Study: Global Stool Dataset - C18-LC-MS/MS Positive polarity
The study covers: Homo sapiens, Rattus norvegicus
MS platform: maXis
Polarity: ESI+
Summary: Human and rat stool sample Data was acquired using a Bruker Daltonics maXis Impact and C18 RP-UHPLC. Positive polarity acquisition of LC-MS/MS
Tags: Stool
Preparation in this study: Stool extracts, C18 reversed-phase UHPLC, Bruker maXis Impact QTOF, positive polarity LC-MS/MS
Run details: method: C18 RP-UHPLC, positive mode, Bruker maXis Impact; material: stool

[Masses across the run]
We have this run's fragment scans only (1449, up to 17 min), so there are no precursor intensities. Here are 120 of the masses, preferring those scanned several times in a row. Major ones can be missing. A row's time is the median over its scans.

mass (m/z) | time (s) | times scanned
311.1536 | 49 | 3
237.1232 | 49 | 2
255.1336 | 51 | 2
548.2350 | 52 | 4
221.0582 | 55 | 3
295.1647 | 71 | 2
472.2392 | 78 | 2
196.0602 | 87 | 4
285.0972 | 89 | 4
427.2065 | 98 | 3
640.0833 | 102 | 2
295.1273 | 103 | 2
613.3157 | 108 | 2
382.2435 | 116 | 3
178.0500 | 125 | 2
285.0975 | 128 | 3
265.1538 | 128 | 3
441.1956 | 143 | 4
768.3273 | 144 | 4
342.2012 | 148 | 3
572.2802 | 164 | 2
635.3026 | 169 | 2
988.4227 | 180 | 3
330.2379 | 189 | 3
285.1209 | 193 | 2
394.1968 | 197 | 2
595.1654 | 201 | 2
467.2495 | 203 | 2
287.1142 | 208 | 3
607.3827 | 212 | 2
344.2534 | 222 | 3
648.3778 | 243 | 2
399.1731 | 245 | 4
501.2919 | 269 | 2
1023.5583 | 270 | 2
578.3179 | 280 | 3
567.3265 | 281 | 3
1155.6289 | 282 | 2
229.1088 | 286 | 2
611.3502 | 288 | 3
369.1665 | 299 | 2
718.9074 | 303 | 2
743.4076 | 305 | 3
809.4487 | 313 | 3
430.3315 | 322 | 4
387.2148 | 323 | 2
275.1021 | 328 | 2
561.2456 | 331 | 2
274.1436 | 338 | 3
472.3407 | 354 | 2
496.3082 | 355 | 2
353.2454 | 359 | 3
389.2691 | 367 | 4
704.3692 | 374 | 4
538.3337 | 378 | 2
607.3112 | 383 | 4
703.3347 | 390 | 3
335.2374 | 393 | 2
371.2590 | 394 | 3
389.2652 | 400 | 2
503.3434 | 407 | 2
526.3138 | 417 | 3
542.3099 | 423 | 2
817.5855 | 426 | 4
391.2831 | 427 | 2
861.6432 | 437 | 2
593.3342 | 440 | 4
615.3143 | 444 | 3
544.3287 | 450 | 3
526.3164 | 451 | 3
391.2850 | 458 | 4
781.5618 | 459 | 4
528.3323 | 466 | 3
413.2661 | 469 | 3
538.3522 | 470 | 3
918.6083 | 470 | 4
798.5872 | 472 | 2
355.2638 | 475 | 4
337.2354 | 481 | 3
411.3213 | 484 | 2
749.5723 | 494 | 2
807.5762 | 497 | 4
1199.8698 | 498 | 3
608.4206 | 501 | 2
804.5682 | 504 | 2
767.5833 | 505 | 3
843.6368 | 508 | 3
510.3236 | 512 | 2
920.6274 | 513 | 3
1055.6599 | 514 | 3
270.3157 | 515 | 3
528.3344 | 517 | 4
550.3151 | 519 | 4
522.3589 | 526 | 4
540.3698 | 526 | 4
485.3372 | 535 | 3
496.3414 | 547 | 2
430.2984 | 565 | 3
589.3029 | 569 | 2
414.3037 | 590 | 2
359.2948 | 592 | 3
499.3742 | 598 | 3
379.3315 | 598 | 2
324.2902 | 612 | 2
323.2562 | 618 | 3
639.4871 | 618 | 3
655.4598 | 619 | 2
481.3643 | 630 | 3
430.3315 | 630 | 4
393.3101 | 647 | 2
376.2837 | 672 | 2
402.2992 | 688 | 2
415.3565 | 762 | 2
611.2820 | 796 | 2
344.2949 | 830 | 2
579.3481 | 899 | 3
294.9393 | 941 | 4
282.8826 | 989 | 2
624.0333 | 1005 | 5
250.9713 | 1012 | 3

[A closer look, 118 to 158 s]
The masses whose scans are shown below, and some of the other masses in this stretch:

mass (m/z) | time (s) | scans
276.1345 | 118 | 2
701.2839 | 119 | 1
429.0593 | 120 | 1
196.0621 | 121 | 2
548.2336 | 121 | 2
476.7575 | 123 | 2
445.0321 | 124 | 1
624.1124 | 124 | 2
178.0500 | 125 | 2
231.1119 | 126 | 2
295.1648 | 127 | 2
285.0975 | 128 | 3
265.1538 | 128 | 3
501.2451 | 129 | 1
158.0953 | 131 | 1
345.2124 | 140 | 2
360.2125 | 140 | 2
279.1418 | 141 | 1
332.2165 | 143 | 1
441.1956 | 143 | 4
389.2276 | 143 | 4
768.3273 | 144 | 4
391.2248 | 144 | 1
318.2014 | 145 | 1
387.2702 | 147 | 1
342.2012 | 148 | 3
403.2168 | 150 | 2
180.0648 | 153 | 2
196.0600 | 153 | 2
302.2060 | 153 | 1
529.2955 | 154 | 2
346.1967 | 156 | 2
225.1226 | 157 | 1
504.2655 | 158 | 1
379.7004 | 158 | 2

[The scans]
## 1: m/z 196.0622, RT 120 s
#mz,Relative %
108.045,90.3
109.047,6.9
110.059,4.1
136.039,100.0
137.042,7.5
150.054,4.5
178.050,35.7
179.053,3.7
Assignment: [M+H]+ of C9H9NO4. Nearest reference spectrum N-Acetyl Mesalazine, CC(=O)Nc1ccc(O)c(C(=O)O)c1; the fit is partial, so an isomer is as likely. Belongs to Benzenoids > Benzene and substituted derivatives.
Peak formulas, by exact mass: 108.045 C6H6NO+ loss of C3H4O3; 110.059 C6H8NO+ loss of C3H2O3; 136.039 C7H6NO2+ loss of C2H4O2; 150.054 C8H8NO2+ loss of CH2O2; 178.050 C9H8NO3+ loss of H2O

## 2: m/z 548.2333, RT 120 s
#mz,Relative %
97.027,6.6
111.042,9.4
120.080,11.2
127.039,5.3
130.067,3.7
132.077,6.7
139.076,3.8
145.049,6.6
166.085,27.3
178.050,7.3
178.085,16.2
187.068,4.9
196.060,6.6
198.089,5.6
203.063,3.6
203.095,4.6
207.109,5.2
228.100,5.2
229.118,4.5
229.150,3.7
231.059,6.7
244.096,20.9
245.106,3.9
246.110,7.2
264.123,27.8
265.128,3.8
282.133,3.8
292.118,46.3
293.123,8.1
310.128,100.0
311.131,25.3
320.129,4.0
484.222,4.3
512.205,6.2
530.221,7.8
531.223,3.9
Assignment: Ion formula probably C24H38NO13+. Estimated probability 0.62.
Peak formulas, by exact mass: 97.027 C5H5O2+; 111.042 C6H7O2+; 120.080 C8H10N+; 127.039 C6H7O3+; 145.049 C6H9O4+; 166.085 C9H12NO2+; 178.050 C9H8NO3+; 178.085 C10H12NO2+; 196.060 C9H10NO4+; 198.089 C13H12NO+; 228.100 C14H14NO2+; 244.096 C14H14NO3+; 246.110 C14H16NO3+; 264.123 C14H18NO4+; 292.118 C15H18NO5+; 310.128 C15H20NO6+; 530.221 C24H36NO12+ loss of H2O

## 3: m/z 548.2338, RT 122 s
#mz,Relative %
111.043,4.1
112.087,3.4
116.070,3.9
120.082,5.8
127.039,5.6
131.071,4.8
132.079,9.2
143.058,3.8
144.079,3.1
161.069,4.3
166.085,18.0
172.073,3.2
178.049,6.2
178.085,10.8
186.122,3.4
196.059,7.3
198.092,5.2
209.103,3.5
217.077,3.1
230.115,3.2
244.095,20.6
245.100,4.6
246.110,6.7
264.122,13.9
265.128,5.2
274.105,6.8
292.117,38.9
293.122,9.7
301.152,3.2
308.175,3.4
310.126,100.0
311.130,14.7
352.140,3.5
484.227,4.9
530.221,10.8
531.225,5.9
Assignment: Ion formula probably C24H38NO13+. Estimated probability 0.62.
Peak formulas, by exact mass: 111.043 C6H7O2+; 127.039 C6H7O3+; 131.071 C6H11O3+; 132.079 C9H10N+; 166.085 C9H12NO2+; 178.049 C9H8NO3+; 178.085 C10H12NO2+; 196.059 C9H10NO4+; 198.092 C13H12NO+; 244.095 C14H14NO3+; 246.110 C14H16NO3+; 264.122 C14H18NO4+; 274.105 C15H16NO4+; 292.117 C15H18NO5+; 310.126 C15H20NO6+; 530.221 C24H36NO12+ loss of H2O

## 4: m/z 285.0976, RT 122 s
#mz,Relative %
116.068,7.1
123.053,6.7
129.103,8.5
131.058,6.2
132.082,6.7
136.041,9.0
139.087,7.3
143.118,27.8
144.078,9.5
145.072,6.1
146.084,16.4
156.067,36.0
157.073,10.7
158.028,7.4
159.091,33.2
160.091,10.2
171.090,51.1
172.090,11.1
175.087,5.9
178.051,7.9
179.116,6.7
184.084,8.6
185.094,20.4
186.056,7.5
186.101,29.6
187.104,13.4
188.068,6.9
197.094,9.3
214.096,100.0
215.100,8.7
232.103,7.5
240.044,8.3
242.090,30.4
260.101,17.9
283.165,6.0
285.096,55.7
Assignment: Ion formula probably C14H13N4O3+. Estimated probability 0.69.
Peak formulas, by exact mass: 123.053 C6H7N2O+; 159.091 C10H11N2+; 171.090 C11H11N2+; 175.087 C10H11N2O+; 186.056 C11H8NO2+ loss of C3H5N3O; 186.101 C11H12N3+ loss of C3HNO3; 214.096 C12H12N3O+ loss of C2HNO2; 242.090 C13H12N3O2+ loss of HNCO; 285.096 C14H13N4O3+ precursor

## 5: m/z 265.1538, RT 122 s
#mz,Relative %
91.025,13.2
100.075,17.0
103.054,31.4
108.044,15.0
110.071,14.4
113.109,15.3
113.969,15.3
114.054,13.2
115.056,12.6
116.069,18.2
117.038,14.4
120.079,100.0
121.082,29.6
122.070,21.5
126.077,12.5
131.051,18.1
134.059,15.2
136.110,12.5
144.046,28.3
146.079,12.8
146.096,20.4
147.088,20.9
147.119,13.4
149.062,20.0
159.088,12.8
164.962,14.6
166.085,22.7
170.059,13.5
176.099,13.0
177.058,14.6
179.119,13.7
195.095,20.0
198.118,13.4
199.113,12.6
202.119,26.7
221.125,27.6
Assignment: Ion formula probably C14H21N2O3+. This scan alone may not settle the call. Some main peaks are unassigned, so the spectrum may be mixed.

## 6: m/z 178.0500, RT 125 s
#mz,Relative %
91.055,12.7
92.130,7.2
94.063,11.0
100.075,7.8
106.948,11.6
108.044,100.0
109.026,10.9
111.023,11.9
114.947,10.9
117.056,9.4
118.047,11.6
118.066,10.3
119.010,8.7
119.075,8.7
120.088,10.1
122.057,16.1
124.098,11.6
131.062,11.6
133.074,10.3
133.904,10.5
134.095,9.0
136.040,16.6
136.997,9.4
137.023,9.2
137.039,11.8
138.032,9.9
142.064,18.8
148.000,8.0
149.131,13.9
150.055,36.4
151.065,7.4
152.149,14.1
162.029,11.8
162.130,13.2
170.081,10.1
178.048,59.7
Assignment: Comes out with scan 1, and the two masses fit one molecule, C9H9NO4, as [M+H]+ there and [M+H-H2O]+ here. So this ion is probably C9H8NO3+.

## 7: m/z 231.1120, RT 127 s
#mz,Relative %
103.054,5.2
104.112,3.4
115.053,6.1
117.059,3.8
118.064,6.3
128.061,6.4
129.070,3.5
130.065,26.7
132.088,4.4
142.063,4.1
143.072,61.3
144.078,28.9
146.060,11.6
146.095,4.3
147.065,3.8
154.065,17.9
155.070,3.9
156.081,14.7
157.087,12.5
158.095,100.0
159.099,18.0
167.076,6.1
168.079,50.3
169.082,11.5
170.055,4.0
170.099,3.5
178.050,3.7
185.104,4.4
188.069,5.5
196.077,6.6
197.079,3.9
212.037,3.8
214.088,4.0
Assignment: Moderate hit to Tetrahydroharman-3-carboxylic acid, CC1NC(C(=O)O)Cc2c1[nH]c1ccccc21; C13H14N2O2 as [M+H]+. The formula is firmer than the structure.
Peak formulas, by exact mass: 118.064 C8H8N+; 130.065 C9H8N+; 142.063 C10H8N+ loss of C3H7NO2; 146.060 C9H8NO+ loss of C4H7NO; 154.065 C11H8N+ loss of C2H7NO2; 156.081 C11H10N+ loss of C2H5NO2; 158.095 C11H12N+ loss of C2H3NO2; 168.079 C12H10N+ loss of CH5NO2; 188.069 C11H10NO2+ loss of C2H5N

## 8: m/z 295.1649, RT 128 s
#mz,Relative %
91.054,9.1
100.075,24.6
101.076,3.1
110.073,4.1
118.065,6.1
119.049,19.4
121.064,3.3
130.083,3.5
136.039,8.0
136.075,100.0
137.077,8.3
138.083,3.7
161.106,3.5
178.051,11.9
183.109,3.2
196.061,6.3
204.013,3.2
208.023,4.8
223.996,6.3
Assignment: Likely formula C15H22N2O4 ([M+H]+, ion C15H23N2O4+). Estimated probability 0.96. Likely class: Carboxylic acids and derivatives.
Peak formulas, by exact mass: 91.054 C7H7+; 100.075 C5H10NO+; 118.065 C8H8N+; 119.049 C8H7O+; 136.039 C7H6NO2+; 136.075 C8H10NO+; 178.051 C9H8NO3+; 196.061 C9H10NO4+ loss of C6H13N
Chance of each structure for C15H22N2O4 [M+H]+: H-Tyr-Leu-OH, CC(C)CC(NC(=O)C(N)Cc1ccc(O)cc1)C(=O)O (0.08); H-Tyr-Ile-OH, CCC(C)C(NC(=O)C(N)Cc1ccc(O)cc1)C(=O)O (0.04); none of these (0.88)

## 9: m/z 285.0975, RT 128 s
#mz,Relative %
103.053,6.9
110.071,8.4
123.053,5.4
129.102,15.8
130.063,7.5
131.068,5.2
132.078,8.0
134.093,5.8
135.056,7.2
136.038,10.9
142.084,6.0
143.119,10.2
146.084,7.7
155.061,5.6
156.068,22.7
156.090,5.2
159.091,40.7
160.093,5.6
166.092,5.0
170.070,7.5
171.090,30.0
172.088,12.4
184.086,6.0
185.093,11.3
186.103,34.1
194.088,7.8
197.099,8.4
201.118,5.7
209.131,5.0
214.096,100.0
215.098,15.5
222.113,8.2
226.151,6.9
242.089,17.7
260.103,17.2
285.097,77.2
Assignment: Ion formula probably C14H13N4O3+. Estimated probability 0.69.
Peak formulas, by exact mass: 103.053 C8H7+; 110.071 C5H8N3+; 123.053 C6H7N2O+; 135.056 C7H7N2O+; 136.038 C7H6NO2+; 155.061 C10H7N2+; 159.091 C10H11N2+; 170.070 C10H8N3+; 171.090 C11H11N2+; 184.086 C11H10N3+; 186.103 C11H12N3+ loss of C3HNO3; 214.096 C12H12N3O+ loss of C2HNO2; 242.089 C13H12N3O2+ loss of HNCO; 285.097 C14H13N4O3+ precursor

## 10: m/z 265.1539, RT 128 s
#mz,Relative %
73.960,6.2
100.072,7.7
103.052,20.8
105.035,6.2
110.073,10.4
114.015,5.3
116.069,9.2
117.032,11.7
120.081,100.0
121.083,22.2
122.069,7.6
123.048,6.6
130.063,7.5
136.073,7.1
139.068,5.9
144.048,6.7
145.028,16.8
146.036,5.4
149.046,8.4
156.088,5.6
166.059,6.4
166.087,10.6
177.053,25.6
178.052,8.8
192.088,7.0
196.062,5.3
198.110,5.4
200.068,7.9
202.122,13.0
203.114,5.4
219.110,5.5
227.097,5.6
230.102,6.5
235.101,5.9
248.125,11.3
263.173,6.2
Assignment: Ion formula probably C14H21N2O3+. Estimated probability 0.52. Likely class: Carboxylic acids and derivatives.
Peak formulas, by exact mass: 103.052 C8H7+; 105.035 C7H5O+; 116.069 C5H10NO2+; 117.032 C8H5O+; 120.081 C8H10N+; 145.028 C9H5O2+; 166.087 C9H12NO2+ loss of C5H9NO; 177.053 C10H9O3+ loss of C4H12N2; 198.110 C10H16NO3+ loss of C4H5N; 202.122 C13H16NO+ loss of CH5NO2; 219.110 C12H15N2O2+ loss of C2H6O
Chance of each structure for C14H20N2O3 [M+H]+: 2-(butylcarbamoylamino)-3-phenylpropanoic acid, CCCCNC(=O)NC(Cc1ccccc1)C(=O)O (0.11); none of these (0.89)

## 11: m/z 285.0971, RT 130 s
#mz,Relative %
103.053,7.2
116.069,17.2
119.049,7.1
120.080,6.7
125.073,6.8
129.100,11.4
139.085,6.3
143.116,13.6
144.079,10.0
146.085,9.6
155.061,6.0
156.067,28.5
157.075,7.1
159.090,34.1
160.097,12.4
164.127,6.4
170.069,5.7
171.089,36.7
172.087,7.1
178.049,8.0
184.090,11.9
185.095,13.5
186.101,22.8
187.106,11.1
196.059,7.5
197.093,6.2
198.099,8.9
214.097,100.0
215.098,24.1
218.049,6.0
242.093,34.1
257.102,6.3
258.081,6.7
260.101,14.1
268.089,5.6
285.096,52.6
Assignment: Ion formula probably C14H13N4O3+. Estimated probability 0.69.
Peak formulas, by exact mass: 103.053 C8H7+; 119.049 C8H7O+; 120.080 C8H10N+; 144.079 C10H10N+; 157.075 C10H9N2+; 159.090 C10H11N2+; 170.069 C10H8N3+; 172.087 C10H10N3+; 178.049 C9H8NO3+; 186.101 C11H12N3+ loss of C3HNO3; 214.097 C12H12N3O+ loss of C2HNO2; 242.093 C13H12N3O2+ loss of HNCO; 257.102 C13H13N4O2+ loss of CO; 285.096 C14H13N4O3+ precursor

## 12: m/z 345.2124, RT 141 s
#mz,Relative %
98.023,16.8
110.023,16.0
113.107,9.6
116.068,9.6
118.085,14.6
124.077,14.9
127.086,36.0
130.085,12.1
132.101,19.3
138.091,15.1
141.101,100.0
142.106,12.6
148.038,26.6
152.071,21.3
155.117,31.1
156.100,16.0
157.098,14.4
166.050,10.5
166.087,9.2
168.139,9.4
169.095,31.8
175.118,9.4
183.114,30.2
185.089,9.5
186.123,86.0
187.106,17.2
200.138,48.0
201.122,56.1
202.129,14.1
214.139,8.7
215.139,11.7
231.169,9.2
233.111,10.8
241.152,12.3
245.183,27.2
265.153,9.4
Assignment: Likely formula C15H28N4O5 ([M+H]+, ion C15H29N4O5+). Estimated probability 0.95.
Peak formulas, by exact mass: 98.023 C4H4NO2+; 110.023 C5H4NO2+; 113.107 C6H13N2+; 118.085 C5H12NO2+; 127.086 C6H11N2O+; 130.085 C6H12NO2+; 132.101 C6H14NO2+; 138.091 C8H12NO+; 141.101 C7H13N2O+; 148.038 C8H6NO2+; 152.071 C8H10NO2+; 155.117 C8H15N2O+; 156.100 C8H14NO2+; 157.098 C7H13N2O2+; 166.050 C8H8NO3+; 166.087 C9H12NO2+; 168.139 C10H18NO+; 169.095 C8H13N2O2+; 175.118 C6H15N4O2+; 183.114 C9H15N2O2+; 186.123 C8H16N3O2+; 187.106 C8H15N2O3+; 200.138 C9H18N3O2+; 201.122 C9H17N2O3+; 215.139 C10H19N2O3+; 231.169 C11H23N2O3+; 233.111 C9H17N2O5+; 241.152 C12H21N2O3+; 245.183 C12H25N2O3+; 265.153 C14H21N2O3+

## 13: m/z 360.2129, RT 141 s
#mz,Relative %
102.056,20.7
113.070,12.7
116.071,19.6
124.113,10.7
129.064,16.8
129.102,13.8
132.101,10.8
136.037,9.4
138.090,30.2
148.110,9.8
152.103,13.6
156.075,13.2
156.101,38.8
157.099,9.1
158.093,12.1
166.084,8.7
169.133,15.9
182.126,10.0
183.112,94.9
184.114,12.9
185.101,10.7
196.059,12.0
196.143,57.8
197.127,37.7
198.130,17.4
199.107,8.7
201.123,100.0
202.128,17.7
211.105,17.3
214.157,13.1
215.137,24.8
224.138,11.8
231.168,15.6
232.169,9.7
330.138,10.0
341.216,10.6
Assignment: Likely formula C16H29N3O6 ([M+H]+, ion C16H30N3O6+). Estimated probability 0.89.
Peak formulas, by exact mass: 102.056 C4H8NO2+; 113.070 C5H9N2O+; 116.071 C5H10NO2+; 129.064 C5H9N2O2+; 129.102 C6H13N2O+; 132.101 C6H14NO2+; 138.090 C8H12NO+; 152.103 C4H14N3O3+; 156.075 C6H10N3O2+; 156.101 C8H14NO2+; 157.099 C12H13+; 166.084 C9H12NO2+; 169.133 C9H17N2O+; 183.112 C9H15N2O2+; 196.059 C9H10NO4+; 196.143 C10H18N3O+; 197.127 C10H17N2O2+; 199.107 C9H15N2O3+; 201.123 C9H17N2O3+; 211.105 C10H15N2O3+; 214.157 C15H20N+; 215.137 C10H19N2O3+; 224.138 C11H18N3O2+; 231.168 C11H23N2O3+; 232.169 C15H22NO+

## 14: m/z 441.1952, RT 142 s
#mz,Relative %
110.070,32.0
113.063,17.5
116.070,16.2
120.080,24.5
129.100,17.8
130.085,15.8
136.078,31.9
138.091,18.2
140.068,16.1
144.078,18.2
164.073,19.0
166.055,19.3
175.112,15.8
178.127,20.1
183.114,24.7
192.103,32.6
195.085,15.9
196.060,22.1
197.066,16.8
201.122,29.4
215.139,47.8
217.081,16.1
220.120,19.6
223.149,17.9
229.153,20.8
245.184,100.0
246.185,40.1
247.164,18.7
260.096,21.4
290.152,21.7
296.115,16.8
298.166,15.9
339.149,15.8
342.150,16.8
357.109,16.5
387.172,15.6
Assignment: Fragments with one fitting formula: 120.080 C8H10N+, 116.070 C5H10NO2+. Commonly read as 120.080 (phenylalanine immonium), though other structures fit. No formula scored well. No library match.

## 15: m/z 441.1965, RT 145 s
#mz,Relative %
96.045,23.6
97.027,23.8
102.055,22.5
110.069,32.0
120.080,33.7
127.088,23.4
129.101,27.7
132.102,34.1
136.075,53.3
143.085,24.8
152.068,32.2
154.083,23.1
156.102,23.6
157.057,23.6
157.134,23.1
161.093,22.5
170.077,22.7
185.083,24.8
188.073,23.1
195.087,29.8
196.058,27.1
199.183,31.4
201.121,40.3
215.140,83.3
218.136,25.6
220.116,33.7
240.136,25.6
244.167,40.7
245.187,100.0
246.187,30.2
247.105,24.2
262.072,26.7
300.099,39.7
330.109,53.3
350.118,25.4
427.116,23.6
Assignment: Fragments with one fitting formula: 157.134 C8H17N2O+, 143.085 C11H11+, 102.055 C4H8NO2+, 96.045 C5H6NO+. No formula scored well. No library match.

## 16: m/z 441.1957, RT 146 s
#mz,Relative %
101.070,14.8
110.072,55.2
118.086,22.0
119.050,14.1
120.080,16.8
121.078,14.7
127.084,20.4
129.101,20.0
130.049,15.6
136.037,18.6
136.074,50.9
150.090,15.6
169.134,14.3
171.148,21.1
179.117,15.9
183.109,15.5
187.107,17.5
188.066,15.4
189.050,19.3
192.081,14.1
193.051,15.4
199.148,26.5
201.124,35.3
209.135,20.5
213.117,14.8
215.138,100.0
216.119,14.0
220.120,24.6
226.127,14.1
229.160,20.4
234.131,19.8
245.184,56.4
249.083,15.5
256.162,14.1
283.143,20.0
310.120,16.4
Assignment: Fragments with one fitting formula: 130.049 C5H8NO3+, 118.086 C5H12NO2+, 101.070 C4H9N2O+. No formula scored well. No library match.

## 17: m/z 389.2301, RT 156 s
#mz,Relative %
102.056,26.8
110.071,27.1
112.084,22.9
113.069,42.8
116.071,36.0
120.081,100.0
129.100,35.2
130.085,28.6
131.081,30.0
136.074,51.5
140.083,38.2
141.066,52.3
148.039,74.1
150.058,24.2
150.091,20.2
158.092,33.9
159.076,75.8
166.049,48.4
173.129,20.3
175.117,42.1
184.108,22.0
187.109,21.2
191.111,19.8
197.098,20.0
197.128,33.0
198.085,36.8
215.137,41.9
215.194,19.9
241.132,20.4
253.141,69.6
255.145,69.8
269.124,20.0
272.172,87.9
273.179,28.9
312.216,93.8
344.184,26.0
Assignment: Fragments with one fitting formula: 120.081 C8H10N+, 116.071 C5H10NO2+, 102.056 C4H8NO2+. Commonly read as 120.081 (phenylalanine immonium), though other structures fit. No formula scored well. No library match.

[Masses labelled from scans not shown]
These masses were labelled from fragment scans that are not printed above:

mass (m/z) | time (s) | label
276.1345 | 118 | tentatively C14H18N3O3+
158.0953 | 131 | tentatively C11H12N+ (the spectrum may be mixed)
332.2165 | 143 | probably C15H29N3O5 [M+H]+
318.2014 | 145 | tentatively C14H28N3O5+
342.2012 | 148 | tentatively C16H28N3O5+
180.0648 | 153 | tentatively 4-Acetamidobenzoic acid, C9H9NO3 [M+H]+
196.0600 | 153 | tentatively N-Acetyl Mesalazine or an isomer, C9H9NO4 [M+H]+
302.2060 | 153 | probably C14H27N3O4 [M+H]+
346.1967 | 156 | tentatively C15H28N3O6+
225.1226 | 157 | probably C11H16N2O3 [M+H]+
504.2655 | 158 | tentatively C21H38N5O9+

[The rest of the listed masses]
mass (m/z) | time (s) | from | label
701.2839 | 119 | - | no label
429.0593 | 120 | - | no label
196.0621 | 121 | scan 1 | tentatively N-Acetyl Mesalazine or an isomer, C9H9NO4 [M+H]+
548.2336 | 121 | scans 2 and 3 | tentatively C24H38NO13+
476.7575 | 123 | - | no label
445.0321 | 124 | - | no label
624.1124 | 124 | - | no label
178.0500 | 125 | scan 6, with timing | probably [M+H-H2O]+ of the molecule that gives 196.0621 (tentatively N-Acetyl Mesalazine or an isomer)
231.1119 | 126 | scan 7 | tentatively Tetrahydroharman-3-carboxylic acid or an isomer, C13H14N2O2 [M+H]+
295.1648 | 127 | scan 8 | probably C15H22N2O4 [M+H]+
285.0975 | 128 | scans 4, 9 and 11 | tentatively C14H13N4O3+
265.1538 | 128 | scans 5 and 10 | tentatively C14H21N2O3+ (the spectrum may be mixed)
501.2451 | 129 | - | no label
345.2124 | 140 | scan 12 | probably C15H28N4O5 [M+H]+
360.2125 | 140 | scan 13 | probably C16H29N3O6 [M+H]+
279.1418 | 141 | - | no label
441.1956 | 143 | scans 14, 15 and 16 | no label
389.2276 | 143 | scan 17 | no label
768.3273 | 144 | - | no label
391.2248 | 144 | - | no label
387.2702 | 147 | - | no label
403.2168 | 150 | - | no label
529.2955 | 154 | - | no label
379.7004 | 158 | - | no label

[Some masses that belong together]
- At 121 s, 2 masses probably come from one molecule, tentatively N-Acetyl Mesalazine or an isomer (C9H9NO4): 196.0621 [M+H]+ and 178.0500 [M+H-H2O]+.